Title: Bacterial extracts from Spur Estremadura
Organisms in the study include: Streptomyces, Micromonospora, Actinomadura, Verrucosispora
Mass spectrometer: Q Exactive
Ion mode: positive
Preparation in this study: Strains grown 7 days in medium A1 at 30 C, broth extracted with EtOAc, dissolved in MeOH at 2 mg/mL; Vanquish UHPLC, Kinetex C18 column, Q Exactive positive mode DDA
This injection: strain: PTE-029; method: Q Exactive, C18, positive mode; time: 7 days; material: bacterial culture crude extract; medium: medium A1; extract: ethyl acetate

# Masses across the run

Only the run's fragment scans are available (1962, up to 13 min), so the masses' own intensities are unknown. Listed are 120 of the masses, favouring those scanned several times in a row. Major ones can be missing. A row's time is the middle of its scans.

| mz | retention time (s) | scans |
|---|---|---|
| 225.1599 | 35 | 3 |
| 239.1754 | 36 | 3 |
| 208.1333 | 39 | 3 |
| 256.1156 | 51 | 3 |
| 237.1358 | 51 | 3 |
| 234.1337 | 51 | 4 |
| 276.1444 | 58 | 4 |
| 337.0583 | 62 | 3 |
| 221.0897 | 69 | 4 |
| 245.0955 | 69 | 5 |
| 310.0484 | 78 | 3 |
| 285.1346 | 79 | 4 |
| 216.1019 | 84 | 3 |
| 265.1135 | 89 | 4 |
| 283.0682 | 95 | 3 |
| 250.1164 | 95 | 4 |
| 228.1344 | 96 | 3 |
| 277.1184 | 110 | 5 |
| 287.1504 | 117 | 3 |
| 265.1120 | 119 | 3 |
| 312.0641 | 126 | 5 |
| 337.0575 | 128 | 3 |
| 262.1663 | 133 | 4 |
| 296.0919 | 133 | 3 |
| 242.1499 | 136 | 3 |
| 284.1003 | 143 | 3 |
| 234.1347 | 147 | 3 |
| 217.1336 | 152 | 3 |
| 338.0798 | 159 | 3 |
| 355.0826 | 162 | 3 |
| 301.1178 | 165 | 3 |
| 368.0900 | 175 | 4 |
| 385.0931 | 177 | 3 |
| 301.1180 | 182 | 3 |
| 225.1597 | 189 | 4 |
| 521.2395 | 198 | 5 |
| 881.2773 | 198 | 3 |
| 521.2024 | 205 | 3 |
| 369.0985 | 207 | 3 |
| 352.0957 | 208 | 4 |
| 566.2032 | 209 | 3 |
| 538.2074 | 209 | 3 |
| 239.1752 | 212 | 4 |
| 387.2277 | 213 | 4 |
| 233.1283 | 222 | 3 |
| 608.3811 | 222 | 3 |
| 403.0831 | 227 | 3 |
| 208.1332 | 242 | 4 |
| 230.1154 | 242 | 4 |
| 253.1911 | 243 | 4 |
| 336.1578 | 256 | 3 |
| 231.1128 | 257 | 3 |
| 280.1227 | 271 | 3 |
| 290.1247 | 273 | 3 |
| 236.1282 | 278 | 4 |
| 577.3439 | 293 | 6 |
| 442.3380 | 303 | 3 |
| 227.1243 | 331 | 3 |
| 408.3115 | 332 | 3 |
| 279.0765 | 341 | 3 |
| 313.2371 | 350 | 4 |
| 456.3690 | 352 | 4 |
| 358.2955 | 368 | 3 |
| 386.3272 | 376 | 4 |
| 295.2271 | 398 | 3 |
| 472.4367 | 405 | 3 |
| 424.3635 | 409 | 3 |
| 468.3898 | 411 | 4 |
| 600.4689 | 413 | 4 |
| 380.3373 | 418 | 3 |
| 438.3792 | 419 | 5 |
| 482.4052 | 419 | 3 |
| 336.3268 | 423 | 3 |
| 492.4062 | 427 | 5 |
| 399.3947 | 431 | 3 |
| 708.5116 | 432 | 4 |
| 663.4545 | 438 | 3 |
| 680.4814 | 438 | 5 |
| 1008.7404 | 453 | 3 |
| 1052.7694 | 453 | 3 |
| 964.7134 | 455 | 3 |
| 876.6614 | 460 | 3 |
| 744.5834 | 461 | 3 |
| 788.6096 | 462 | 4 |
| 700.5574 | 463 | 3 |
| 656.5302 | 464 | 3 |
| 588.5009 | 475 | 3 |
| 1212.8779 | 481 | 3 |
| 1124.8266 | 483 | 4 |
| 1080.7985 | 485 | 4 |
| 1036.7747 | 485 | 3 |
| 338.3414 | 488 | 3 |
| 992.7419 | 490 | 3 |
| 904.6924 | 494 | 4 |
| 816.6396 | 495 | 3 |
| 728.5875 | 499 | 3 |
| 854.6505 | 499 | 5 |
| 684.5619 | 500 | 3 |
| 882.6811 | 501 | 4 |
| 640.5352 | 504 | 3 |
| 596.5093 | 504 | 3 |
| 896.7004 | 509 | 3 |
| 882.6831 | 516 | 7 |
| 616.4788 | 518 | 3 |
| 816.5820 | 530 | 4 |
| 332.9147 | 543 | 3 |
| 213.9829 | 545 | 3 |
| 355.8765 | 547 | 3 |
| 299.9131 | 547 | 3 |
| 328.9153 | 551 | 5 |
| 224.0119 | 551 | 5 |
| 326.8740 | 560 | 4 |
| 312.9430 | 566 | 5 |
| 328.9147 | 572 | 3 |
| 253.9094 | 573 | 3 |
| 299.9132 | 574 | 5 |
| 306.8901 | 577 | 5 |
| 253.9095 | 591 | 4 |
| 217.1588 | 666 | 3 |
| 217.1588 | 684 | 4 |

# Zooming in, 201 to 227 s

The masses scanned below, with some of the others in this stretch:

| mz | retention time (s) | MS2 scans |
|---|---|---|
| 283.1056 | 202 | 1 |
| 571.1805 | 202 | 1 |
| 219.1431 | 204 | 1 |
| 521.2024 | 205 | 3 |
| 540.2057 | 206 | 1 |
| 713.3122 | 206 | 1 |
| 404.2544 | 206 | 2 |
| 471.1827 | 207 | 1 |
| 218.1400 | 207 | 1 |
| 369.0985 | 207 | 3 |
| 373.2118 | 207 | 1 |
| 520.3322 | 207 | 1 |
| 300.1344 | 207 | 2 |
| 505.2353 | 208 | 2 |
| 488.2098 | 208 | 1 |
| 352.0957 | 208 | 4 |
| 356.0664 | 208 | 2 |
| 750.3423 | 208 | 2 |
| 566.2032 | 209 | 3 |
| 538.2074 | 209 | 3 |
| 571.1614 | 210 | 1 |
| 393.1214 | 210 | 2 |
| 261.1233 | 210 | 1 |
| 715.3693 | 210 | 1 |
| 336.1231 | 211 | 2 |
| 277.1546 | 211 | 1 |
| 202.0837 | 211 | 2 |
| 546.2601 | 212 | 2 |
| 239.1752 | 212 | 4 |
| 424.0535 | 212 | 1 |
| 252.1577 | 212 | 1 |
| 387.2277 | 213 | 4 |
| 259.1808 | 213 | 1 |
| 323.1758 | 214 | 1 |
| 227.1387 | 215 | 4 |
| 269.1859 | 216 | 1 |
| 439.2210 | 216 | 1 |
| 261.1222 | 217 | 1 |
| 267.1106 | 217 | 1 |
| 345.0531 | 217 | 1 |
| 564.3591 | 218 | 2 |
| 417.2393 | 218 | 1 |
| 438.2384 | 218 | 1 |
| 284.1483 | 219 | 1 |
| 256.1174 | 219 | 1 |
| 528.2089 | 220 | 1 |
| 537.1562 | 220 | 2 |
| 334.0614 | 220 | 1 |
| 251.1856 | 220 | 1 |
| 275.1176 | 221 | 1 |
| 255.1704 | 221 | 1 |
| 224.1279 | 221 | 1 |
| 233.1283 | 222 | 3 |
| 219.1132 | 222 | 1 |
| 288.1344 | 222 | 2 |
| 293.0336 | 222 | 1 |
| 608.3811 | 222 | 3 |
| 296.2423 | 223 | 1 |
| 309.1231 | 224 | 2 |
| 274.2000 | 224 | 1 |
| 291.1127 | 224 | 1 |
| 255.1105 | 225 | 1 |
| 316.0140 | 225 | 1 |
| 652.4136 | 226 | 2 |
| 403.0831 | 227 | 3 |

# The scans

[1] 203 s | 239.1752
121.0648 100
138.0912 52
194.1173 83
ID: Likely formula C13H19NO2 ([M+NH4]+, ion C13H23N2O2+). (p = 0.87).
Chance of each structure for C13H19NO2 [M+NH4]+:
  CCC(C)C(=O)NCCc1ccc(O)cc1 (0.13)
  C5:0 Tyramine, CCCCC(=O)NCCc1ccc(O)cc1 (0.08)
  N-[2-(4-hydroxyphenyl)ethyl]-3-methylbutanamide, CC(C)CC(=O)NCCc1ccc(O)cc1 (0.06)
  not listed (0.73)
Peaks:
  m/z 194.1173 C11H16NO2+ (C2H7N lost)
  m/z 138.0912 C8H12NO+
  m/z 121.0648 C8H9O+

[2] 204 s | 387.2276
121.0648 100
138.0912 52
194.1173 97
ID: The ion is C22H31N2O4+. (p = 1.00).
Peaks:
  m/z 194.1173 C11H16NO2+
  m/z 138.0912 C8H12NO+
  m/z 121.0648 C8H9O+

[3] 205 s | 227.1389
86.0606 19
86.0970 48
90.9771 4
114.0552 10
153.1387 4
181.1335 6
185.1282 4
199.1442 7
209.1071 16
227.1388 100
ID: Likely formula C11H18N2O3 ([M+H]+, ion C11H19N2O3+). (p = 0.92).
Chance of each structure for C11H18N2O3 [M+H]+:
  CC(C)CC1NC(=O)C2C(O)CCN2C1=O (0.27)
  cyclo(L-Leu-L-4-Hyp), CC(C)CC1NC(=O)C2CC(O)CN2C1=O (0.12)
  cyclo(2-Hydroxy-Pro-Leu), CC(C)CC1NC(=O)C2(O)CCCN2C1=O (0.09)
  CCC(C)C1NC(=O)C2C(O)CCN2C1=O (0.06)
  CC(C)CC1N=C(O)C2CCC(O)N2C1=O (0.06)
  not listed (0.40)
Peaks:
  m/z 227.1388 precursor
  m/z 199.1442 C10H19N2O2+ (CO lost)
  m/z 185.1282 C9H17N2O2+ (C2H2O lost)
  m/z 181.1335 C10H17N2O+ (CH2O2 lost)
  m/z 153.1387 C9H17N2+ (C2H2O3 lost)
  m/z 114.0552 C5H8NO2+
  m/z 86.0970 C5H12N+
  m/z 86.0606 C4H8NO+

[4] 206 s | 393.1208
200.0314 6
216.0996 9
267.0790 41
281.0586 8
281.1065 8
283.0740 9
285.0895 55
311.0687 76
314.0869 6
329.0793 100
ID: Likely iron adduct ion: FeC18H27NO5+. (p = 0.68)

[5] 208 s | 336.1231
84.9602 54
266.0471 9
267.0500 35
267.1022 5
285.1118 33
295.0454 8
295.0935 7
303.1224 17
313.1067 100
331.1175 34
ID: Likely calcium adduct ion: CaC14H22N3O4+. (p = 0.66)

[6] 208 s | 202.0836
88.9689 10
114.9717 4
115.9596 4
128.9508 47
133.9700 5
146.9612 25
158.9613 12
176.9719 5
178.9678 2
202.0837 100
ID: Likely inorganic or metal-containing ion. (p = 0.80)

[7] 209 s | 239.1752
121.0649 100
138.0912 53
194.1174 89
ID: Likely formula C13H19NO2 ([M+NH4]+, ion C13H23N2O2+). (p = 0.87). Class: Phenols.
Chance of each structure for C13H19NO2 [M+NH4]+:
  CCC(C)C(=O)NCCc1ccc(O)cc1 (0.13)
  C5:0 Tyramine, CCCCC(=O)NCCc1ccc(O)cc1 (0.08)
  N-[2-(4-hydroxyphenyl)ethyl]-3-methylbutanamide, CC(C)CC(=O)NCCc1ccc(O)cc1 (0.06)
  not listed (0.73)
Peaks:
  m/z 194.1174 C11H16NO2+ (C2H7N lost)
  m/z 138.0912 C8H12NO+
  m/z 121.0649 C8H9O+

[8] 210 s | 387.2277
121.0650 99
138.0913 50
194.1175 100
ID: The ion is C22H31N2O4+. (p = 1.00).
Peaks:
  m/z 194.1175 C11H16NO2+
  m/z 138.0913 C8H12NO+
  m/z 121.0650 C8H9O+

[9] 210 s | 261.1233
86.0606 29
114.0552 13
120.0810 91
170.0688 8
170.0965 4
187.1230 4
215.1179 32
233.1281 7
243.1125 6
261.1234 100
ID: The ion is C14H17N2O3+. (p = 1.00).
Peaks:
  m/z 261.1234 precursor
  m/z 243.1125 C14H15N2O2+ (H2O lost)
  m/z 233.1281 C13H17N2O2+ (CO lost)
  m/z 215.1179 C13H15N2O+ (CH2O2 lost)
  m/z 187.1230 C12H15N2+ (C2H2O3 lost)
  m/z 170.0965 C12H12N+ (C2H5NO3 lost)
  m/z 120.0810 C8H10N+
  m/z 114.0552 C5H8NO2+
  m/z 86.0606 C4H8NO+

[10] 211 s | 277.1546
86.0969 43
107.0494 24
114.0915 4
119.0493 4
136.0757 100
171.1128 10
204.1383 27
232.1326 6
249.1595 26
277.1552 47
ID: [M+H]+, C15H20N2O3, CC(C)CC1NC(=O)C(Cc2ccc(O)cc2)NC1=O, Cyclo(Tyr-Leu) [level 2] A positional isomer or stereoisomer could give the same spectrum.
Peaks:
  m/z 277.1552 precursor
  m/z 249.1595 C14H21N2O2+ (CO lost)
  m/z 232.1326 C14H18NO2+ (CH3NO lost)
  m/z 204.1383 C13H18NO+ (C2H3NO2 lost)
  m/z 171.1128 C8H15N2O2+
  m/z 136.0757 C8H10NO+
  m/z 119.0493 C8H7O+
  m/z 114.0915 C6H12NO+
  m/z 107.0494 C7H7O+
  m/z 86.0969 C5H12N+

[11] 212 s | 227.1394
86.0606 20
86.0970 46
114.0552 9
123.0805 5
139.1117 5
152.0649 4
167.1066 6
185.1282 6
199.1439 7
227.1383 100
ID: Likely formula C11H18N2O3 ([M+H]+, ion C11H19N2O3+). (p = 0.92).
Chance of each structure for C11H18N2O3 [M+H]+:
  CC(C)CC1NC(=O)C2C(O)CCN2C1=O (0.25)
  cyclo(L-Leu-L-4-Hyp), CC(C)CC1NC(=O)C2CC(O)CN2C1=O (0.15)
  CCC(C)C1NC(=O)C2CC(O)CN2C1=O (0.06)
  CCC(C)C1NC(=O)C2C(O)CCN2C1=O (0.05)
  CC(C)CC1N=C(O)C2CCC(O)N2C1=O (0.05)
  not listed (0.44)
Peaks:
  m/z 227.1383 precursor
  m/z 199.1439 C10H19N2O2+ (CO lost)
  m/z 185.1282 C9H17N2O2+ (C2H2O lost)
  m/z 167.1066 C10H15O2+ (CH4N2O lost)
  m/z 139.1117 C9H15O+ (C2H4N2O2 lost)
  m/z 123.0805 C8H11O+
  m/z 114.0552 C5H8NO2+
  m/z 86.0970 C5H12N+
  m/z 86.0606 C4H8NO+

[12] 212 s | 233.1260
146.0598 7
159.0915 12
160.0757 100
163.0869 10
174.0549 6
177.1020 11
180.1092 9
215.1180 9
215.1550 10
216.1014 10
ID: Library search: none. No confident formula. Fragments with one fitting formula: 159.0915 C10H11N2+.

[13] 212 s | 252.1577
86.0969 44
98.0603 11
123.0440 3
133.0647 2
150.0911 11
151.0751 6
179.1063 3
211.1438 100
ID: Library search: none. No confident formula. Fragments with one fitting formula: 98.0603 C5H8NO+, 86.0969 C5H12N+. Possible markers: 86.0969 (leucine or isoleucine immonium).

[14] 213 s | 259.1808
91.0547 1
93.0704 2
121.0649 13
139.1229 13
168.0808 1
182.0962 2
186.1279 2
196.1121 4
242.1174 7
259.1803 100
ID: The ion is C16H23N2O+. (p = 0.98).
Peaks:
  m/z 259.1803 precursor
  m/z 196.1121 C14H14N+
  m/z 186.1279 C13H16N+ (C3H7NO lost)
  m/z 182.0962 C13H12N+
  m/z 139.1229 C8H15N2+
  m/z 121.0649 C8H9O+
  m/z 93.0704 C7H9+
  m/z 91.0547 C7H7+

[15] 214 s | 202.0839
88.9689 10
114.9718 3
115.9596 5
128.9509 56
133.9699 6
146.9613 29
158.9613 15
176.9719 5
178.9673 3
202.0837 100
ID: Likely inorganic or metal-containing ion. (p = 0.80)

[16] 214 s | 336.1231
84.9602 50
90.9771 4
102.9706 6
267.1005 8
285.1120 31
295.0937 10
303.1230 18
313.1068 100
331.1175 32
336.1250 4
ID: Likely calcium adduct ion: CaC14H22N3O4+. (p = 0.66)

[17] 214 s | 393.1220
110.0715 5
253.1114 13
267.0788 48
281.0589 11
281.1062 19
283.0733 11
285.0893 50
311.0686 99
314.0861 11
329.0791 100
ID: Likely iron adduct ion: FeC18H27NO5+. (p = 0.68)

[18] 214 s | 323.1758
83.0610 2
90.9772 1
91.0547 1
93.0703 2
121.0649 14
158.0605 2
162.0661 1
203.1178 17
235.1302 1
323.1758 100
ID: The ion is C20H23N2O2+. (p = 1.00).
Chance of each structure for C20H23N2O2 [M]+:
  Cc1n(CCc2ccc(O)cc2)cc[n+]1CCc1ccc(O)cc1 (in silico) (0.13)
  not listed (0.87)
Peaks:
  m/z 323.1758 precursor
  m/z 203.1178 C12H15N2O+
  m/z 158.0605 C10H8NO+
  m/z 121.0649 C8H9O+
  m/z 93.0703 C7H9+
  m/z 91.0547 C7H7+
  m/z 83.0610 C4H7N2+

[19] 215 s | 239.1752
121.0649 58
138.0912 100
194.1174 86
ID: Likely formula C13H19NO2 ([M+NH4]+, ion C13H23N2O2+). (p = 0.87).
Chance of each structure for C13H19NO2 [M+NH4]+:
  CCC(C)C(=O)NCCc1ccc(O)cc1 (0.13)
  C5:0 Tyramine, CCCCC(=O)NCCc1ccc(O)cc1 (0.08)
  N-[2-(4-hydroxyphenyl)ethyl]-3-methylbutanamide, CC(C)CC(=O)NCCc1ccc(O)cc1 (0.06)
  not listed (0.73)
Peaks:
  m/z 194.1174 C11H16NO2+ (C2H7N lost)
  m/z 138.0912 C8H12NO+
  m/z 121.0649 C8H9O+

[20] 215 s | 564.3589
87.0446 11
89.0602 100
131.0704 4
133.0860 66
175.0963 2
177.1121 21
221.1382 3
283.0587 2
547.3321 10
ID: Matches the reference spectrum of dodecaethylene glycol. Formula C24H50O13, ion [M+NH4]+, structure OCCOCCOCCOCCOCCOCCOCCOCCOCCOCCOCCOCCO.
Peaks:
  m/z 547.3321 C24H51O13+ (NH3 lost)
  m/z 221.1382 C10H21O5+
  m/z 177.1121 C8H17O4+
  m/z 175.0963 C8H15O4+
  m/z 133.0860 C6H13O3+
  m/z 131.0704 C6H11O3+
  m/z 89.0602 C4H9O2+
  m/z 87.0446 C4H7O2+

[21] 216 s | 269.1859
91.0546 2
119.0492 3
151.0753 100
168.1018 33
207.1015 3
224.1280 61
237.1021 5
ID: Likely formula C14H21NO3 ([M+NH4]+, ion C14H25N2O3+). (p = 0.96). Class: Phenols.
Chance of each structure for C14H21NO3 [M+NH4]+:
  CCCCC(=O)NCCc1ccc(O)c(OC)c1 (in silico) (0.13)
  not listed (0.87)
Peaks:
  m/z 224.1280 C12H18NO3+ (C2H7N lost)
  m/z 168.1018 C9H14NO2+
  m/z 151.0753 C9H11O2+

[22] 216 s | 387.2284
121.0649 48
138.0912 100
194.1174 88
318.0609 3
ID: The ion is C22H31N2O4+. (p = 1.00).
Peaks:
  m/z 194.1174 C11H16NO2+
  m/z 138.0912 C8H12NO+
  m/z 121.0649 C8H9O+

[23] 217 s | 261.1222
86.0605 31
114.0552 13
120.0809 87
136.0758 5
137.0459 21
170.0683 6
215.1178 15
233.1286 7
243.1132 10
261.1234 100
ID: [M+H]+ of C14H16N2O3; probably cyclo(-L-Phe-D-6-Hyp), O=C1C(Cc2ccccc2)N=C(O)C2(O)CCCN12 or a near isomer. (p = 0.72). Class: Carboxylic acids and derivatives.
Peaks:
  m/z 261.1234 precursor
  m/z 243.1132 C14H15N2O2+ (H2O lost)
  m/z 233.1286 C13H17N2O2+ (CO lost)
  m/z 215.1178 C13H15N2O+ (CH2O2 lost)
  m/z 136.0758 C8H10NO+
  m/z 120.0809 C8H10N+
  m/z 114.0552 C5H8NO2+
  m/z 86.0605 C4H8NO+

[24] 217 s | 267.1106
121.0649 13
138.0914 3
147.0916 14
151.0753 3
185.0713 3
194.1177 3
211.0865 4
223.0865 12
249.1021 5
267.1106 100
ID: Likely formula C14H16N2O2 ([M+Na]+, ion C14H16N2NaO2+). A better scan would help confirm this. (p = 0.71).
Peaks:
  m/z 267.1106 precursor
  m/z 211.0865 C13H11N2O+
  m/z 185.0713 C11H9N2O+ (C3H7NaO lost)
  m/z 151.0753 C9H11O2+
  m/z 147.0916 C9H11N2+
  m/z 138.0914 C8H12NO+
  m/z 121.0649 C8H9O+

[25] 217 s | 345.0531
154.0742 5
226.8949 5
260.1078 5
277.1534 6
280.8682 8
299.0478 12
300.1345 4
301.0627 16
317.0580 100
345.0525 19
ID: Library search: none. Ranked ion formulas (unconfirmed): C16H13N2O5S+ 0.38. Mass differences fit CO to 317.0580, CO2 to 301.0627, CH2O2 to 299.0478.

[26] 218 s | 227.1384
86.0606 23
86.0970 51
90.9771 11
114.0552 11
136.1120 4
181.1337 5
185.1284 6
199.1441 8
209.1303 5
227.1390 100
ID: [M+H]+ of C11H18N2O3. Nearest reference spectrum cyclo(L-Leu-L-4-Hyp), CC(C)CC1NC(=O)C2CC(O)CN2C1=O; the fit is partial, so an isomer is as likely.
Peaks:
  m/z 227.1390 precursor
  m/z 199.1441 C10H19N2O2+ (CO lost)
  m/z 181.1337 C10H17N2O+ (CH2O2 lost)
  m/z 136.1120 C9H14N+ (C2H5NO3 lost)
  m/z 114.0552 C5H8NO2+
  m/z 86.0970 C5H12N+
  m/z 86.0606 C4H8NO+

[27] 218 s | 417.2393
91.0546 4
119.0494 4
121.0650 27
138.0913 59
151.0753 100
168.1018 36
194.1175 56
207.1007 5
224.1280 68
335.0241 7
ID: Best ion formula, uncertain: C23H33N2O5+. (p = 0.60).
Peaks:
  m/z 224.1280 C12H18NO3+
  m/z 207.1007 C12H15O3+
  m/z 194.1175 C11H16NO2+
  m/z 168.1018 C9H14NO2+
  m/z 151.0753 C9H11O2+
  m/z 138.0913 C8H12NO+
  m/z 121.0650 C8H9O+
  m/z 91.0546 C7H7+

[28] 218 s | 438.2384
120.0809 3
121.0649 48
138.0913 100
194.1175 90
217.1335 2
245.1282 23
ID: Likely formula C25H31N3O4 ([M+H]+, ion C25H32N3O4+). (p = 0.77).
Chance of each structure:
  COc1ccc(CCN2CC(C(=O)N3CCCCC3c3cccnc3)CC2=O)cc1OC as [M+H]+ (0.27)
  C[N+](C)(C)c1ccc(CC(=O)OCCCCCCn2ccc3cc([N+](=O)[O-])ccc32)cc1 as [M]+ (0.20)
  not listed (0.53)
Peaks:
  m/z 245.1282 C14H17N2O2+
  m/z 194.1175 C11H16NO2+
  m/z 138.0913 C8H12NO+
  m/z 121.0649 C8H9O+

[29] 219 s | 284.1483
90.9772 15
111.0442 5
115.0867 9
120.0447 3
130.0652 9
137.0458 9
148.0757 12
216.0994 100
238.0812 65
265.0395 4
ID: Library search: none. No confident formula. Fragments with one fitting formula: 130.0652 C9H8N+, 115.0867 C5H11N2O+, 111.0442 C6H7O2+.

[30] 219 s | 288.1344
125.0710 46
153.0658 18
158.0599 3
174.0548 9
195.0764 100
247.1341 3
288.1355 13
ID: The ion is C15H18N3O3+. (p = 1.00).
Peaks:
  m/z 288.1355 precursor
  m/z 195.0764 C9H11N2O3+ (C6H7N lost)
  m/z 174.0548 C10H8NO2+
  m/z 153.0658 C7H9N2O2+
  m/z 125.0710 C6H9N2O+

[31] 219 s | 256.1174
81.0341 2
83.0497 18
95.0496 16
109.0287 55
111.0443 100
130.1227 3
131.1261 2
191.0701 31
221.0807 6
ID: The ion is C12H18NO5+. (p = 1.00).
Peaks:
  m/z 221.0807 C12H13O4+ (H2O + NH3 lost)
  m/z 191.0701 C11H11O3+
  m/z 111.0443 C6H7O2+
  m/z 109.0287 C6H5O2+
  m/z 95.0496 C6H7O+
  m/z 83.0497 C5H7O+

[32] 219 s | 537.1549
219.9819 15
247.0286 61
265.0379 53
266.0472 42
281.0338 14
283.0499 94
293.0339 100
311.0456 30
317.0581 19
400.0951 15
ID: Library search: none. Ranked ion formulas (unconfirmed): C20H29N2O15+ 0.46; C24H29N2O10S+ 0.16.

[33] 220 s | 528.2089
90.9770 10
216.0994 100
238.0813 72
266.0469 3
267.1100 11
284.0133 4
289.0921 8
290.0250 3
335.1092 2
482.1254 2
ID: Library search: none. No confident formula.

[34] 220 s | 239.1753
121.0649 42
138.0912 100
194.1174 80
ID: Likely formula C13H19NO2 ([M+NH4]+, ion C13H23N2O2+). (p = 0.87). Class: Phenols.
Chance of each structure for C13H19NO2 [M+NH4]+:
  CCC(C)C(=O)NCCc1ccc(O)cc1 (0.13)
  C5:0 Tyramine, CCCCC(=O)NCCc1ccc(O)cc1 (0.08)
  N-[2-(4-hydroxyphenyl)ethyl]-3-methylbutanamide, CC(C)CC(=O)NCCc1ccc(O)cc1 (0.06)
  not listed (0.73)
Peaks:
  m/z 194.1174 C11H16NO2+ (C2H7N lost)
  m/z 138.0912 C8H12NO+
  m/z 121.0649 C8H9O+

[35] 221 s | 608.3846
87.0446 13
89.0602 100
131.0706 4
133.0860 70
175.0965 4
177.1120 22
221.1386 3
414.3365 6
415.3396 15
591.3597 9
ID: Tentative: HO-PEG13-OH (C26H54O14, [M+NH4]+), C(CO)OCCOCCOCCOCCOCCOCCOCCOCCOCCOCCOCCOCCO, or a close isomer.
Peaks:
  m/z 221.1386 C10H21O5+
  m/z 177.1120 C8H17O4+
  m/z 133.0860 C6H13O3+
  m/z 89.0602 C4H9O2+
  m/z 87.0446 C4H7O2+

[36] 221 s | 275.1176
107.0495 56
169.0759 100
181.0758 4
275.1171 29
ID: Likely formula C18H14N2O ([M+H]+, ion C18H15N2O+). (p = 0.91).
Chance of each structure for C18H14N2O [M+H]+:
  4-[(2-hydroxyphenyl)methylamino]naphthalene-1-carbonitrile, N#Cc1ccc(NCc2ccccc2O)c2ccccc12 (0.08)
  Marinoquinoline D, Oc1ccc(Cc2nc3ccccc3c3cc[nH]c23)cc1 (0.07)
  not listed (0.85)
Peaks:
  m/z 275.1171 precursor
  m/z 169.0759 C11H9N2+
  m/z 107.0495 C7H7O+

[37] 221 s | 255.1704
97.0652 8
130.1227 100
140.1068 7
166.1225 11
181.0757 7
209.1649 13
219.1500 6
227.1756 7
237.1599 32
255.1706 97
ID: Best ion formula, uncertain: C13H23N2O3+. (p = 0.81).
Peaks:
  m/z 255.1706 precursor
  m/z 237.1599 C13H21N2O2+ (H2O lost)
  m/z 227.1756 C12H23N2O2+ (CO lost)
  m/z 219.1500 C13H19N2O+ (2 H2O lost)
  m/z 209.1649 C12H21N2O+ (CH2O2 lost)
  m/z 166.1225 C10H16NO+ (C3H7NO2 lost)
  m/z 140.1068 C8H14NO+
  m/z 130.1227 C7H16NO+
  m/z 97.0652 C6H9O+

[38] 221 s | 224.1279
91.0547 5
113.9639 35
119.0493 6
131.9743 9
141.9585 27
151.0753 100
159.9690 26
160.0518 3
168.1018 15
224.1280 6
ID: The ion is C12H18NO3+. (p = 0.99).
Peaks:
  m/z 224.1280 precursor
  m/z 168.1018 C9H14NO2+ (C3H4O lost)
  m/z 151.0753 C9H11O2+ (C3H7NO lost)
  m/z 119.0493 C8H7O+
  m/z 91.0547 C7H7+

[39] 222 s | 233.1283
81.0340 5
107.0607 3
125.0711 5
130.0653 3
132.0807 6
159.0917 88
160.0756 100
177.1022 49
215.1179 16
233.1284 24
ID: The ion is C13H17N2O2+. (p = 1.00).
Peaks:
  m/z 233.1284 precursor
  m/z 215.1179 C13H15N2O+ (H2O lost)
  m/z 177.1022 C10H13N2O+ (C3H4O lost)
  m/z 160.0756 C10H10NO+ (C3H7NO lost)
  m/z 159.0917 C10H11N2+ (C3H6O2 lost)
  m/z 132.0807 C9H10N+
  m/z 125.0711 C6H9N2O+
  m/z 81.0340 C5H5O+

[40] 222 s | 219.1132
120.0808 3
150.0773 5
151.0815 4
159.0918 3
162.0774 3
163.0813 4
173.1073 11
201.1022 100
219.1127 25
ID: Likely formula C12H14N2O2 ([M+H]+, ion C12H15N2O2+). (p = 0.88).
Peaks:
  m/z 219.1127 precursor
  m/z 201.1022 C12H13N2O+ (H2O lost)
  m/z 173.1073 C11H13N2+ (CH2O2 lost)

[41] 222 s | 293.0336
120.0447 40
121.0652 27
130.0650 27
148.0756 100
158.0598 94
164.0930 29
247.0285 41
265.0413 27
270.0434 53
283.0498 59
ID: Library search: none. No confident formula. Mass differences fit CH2O2 to 247.0285. Fragments with one fitting formula: 130.0650 C9H8N+, 121.0652 C8H9O+. Possible markers: 130.0650 (indole methylene).

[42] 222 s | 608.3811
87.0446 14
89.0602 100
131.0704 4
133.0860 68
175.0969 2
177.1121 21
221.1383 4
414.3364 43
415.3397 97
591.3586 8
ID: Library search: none. Ranked ion formulas (unconfirmed): C33H54NO9+ 0.43. Fragments with one fitting formula: 89.0602 C4H9O2+, 87.0446 C4H7O2+. Possible markers: 89.0602 (polyethylene glycol unit).

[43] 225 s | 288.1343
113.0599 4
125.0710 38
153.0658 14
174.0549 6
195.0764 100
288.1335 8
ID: The ion is C15H18N3O3+. (p = 1.00).
Peaks:
  m/z 288.1335 precursor
  m/z 195.0764 C9H11N2O3+ (C6H7N lost)
  m/z 174.0549 C10H8NO2+
  m/z 153.0658 C7H9N2O2+
  m/z 125.0710 C6H9N2O+

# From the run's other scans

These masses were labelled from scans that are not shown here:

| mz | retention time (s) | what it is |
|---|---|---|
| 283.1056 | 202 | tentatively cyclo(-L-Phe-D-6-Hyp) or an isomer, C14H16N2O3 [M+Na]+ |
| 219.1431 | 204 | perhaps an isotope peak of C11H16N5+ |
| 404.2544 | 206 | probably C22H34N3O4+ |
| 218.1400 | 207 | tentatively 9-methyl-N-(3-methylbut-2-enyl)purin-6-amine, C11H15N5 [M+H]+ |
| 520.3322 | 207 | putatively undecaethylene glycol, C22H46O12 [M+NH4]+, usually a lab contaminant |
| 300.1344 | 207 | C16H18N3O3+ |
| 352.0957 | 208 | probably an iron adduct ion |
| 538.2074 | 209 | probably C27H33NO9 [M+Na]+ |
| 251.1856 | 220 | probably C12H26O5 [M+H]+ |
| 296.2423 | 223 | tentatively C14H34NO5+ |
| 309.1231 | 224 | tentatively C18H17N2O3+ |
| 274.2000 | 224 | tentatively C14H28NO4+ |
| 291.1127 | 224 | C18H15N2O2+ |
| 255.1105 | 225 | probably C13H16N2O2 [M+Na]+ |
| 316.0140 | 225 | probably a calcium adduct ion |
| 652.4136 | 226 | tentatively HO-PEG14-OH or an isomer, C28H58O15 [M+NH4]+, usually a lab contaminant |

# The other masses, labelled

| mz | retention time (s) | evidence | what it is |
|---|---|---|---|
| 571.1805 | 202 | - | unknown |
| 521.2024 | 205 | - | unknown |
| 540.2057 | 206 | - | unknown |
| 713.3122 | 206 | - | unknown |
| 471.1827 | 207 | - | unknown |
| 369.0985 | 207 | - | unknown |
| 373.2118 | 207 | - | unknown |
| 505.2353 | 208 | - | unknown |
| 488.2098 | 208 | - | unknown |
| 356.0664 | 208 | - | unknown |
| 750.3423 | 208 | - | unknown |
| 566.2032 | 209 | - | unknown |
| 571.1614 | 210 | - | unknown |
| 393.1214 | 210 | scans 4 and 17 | probably an iron adduct ion |
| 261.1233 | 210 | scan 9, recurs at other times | C14H17N2O3+ (perhaps background, or a peak's tail) |
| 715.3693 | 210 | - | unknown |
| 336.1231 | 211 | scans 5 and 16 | probably a calcium adduct ion |
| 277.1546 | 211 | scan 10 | putatively Cyclo(Tyr-Leu) or an isomer, C15H20N2O3 [M+H]+ |
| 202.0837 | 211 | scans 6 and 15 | probably an inorganic or metal-containing ion |
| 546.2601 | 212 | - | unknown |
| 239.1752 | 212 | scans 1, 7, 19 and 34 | probably C13H19NO2 [M+NH4]+ |
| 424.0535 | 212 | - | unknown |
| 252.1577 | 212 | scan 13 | unknown |
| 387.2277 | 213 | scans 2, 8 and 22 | C22H31N2O4+ |
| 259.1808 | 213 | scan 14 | C16H23N2O+ |
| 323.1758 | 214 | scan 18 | C20H23N2O2+ |
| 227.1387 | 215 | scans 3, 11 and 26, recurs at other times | tentatively cyclo(L-Leu-L-4-Hyp) or an isomer, C11H18N2O3 [M+H]+ (perhaps background, or a peak's tail) |
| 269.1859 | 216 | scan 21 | probably C14H21NO3 [M+NH4]+ |
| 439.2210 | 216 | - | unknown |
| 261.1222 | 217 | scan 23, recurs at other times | likely cyclo(-L-Phe-D-6-Hyp) or an isomer, C14H16N2O3 [M+H]+ (perhaps background, or a peak's tail) |
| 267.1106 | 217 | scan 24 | probably C14H16N2O2 [M+Na]+ |
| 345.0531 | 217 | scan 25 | unknown |
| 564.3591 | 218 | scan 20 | putatively dodecaethylene glycol, C24H50O13 [M+NH4]+, usually a lab contaminant |
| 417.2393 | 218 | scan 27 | tentatively C23H33N2O5+ |
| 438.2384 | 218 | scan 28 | probably C25H31N3O4 [M+H]+ |
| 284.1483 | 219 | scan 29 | unknown |
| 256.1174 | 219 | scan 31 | C12H18NO5+ |
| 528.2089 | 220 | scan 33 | unknown |
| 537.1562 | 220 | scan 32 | unknown |
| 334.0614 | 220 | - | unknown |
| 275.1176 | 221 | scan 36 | probably C18H14N2O [M+H]+ |
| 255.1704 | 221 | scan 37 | tentatively C13H23N2O3+ |
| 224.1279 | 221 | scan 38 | C12H18NO3+ |
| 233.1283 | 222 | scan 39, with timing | probably [M+H]+ of the molecule that gives 255.1105 (C13H16N2O2) |
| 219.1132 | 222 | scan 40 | probably C12H14N2O2 [M+H]+ |
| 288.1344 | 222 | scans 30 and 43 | C15H18N3O3+ |
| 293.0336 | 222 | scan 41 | unknown |
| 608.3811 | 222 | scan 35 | tentatively HO-PEG13-OH or an isomer, C26H54O14 [M+NH4]+, usually a lab contaminant |
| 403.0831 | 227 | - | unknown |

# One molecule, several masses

- At 225 s, 2 masses probably come from one molecule, C13H16N2O2: 255.1105 [M+Na]+ and 233.1283 [M+H]+.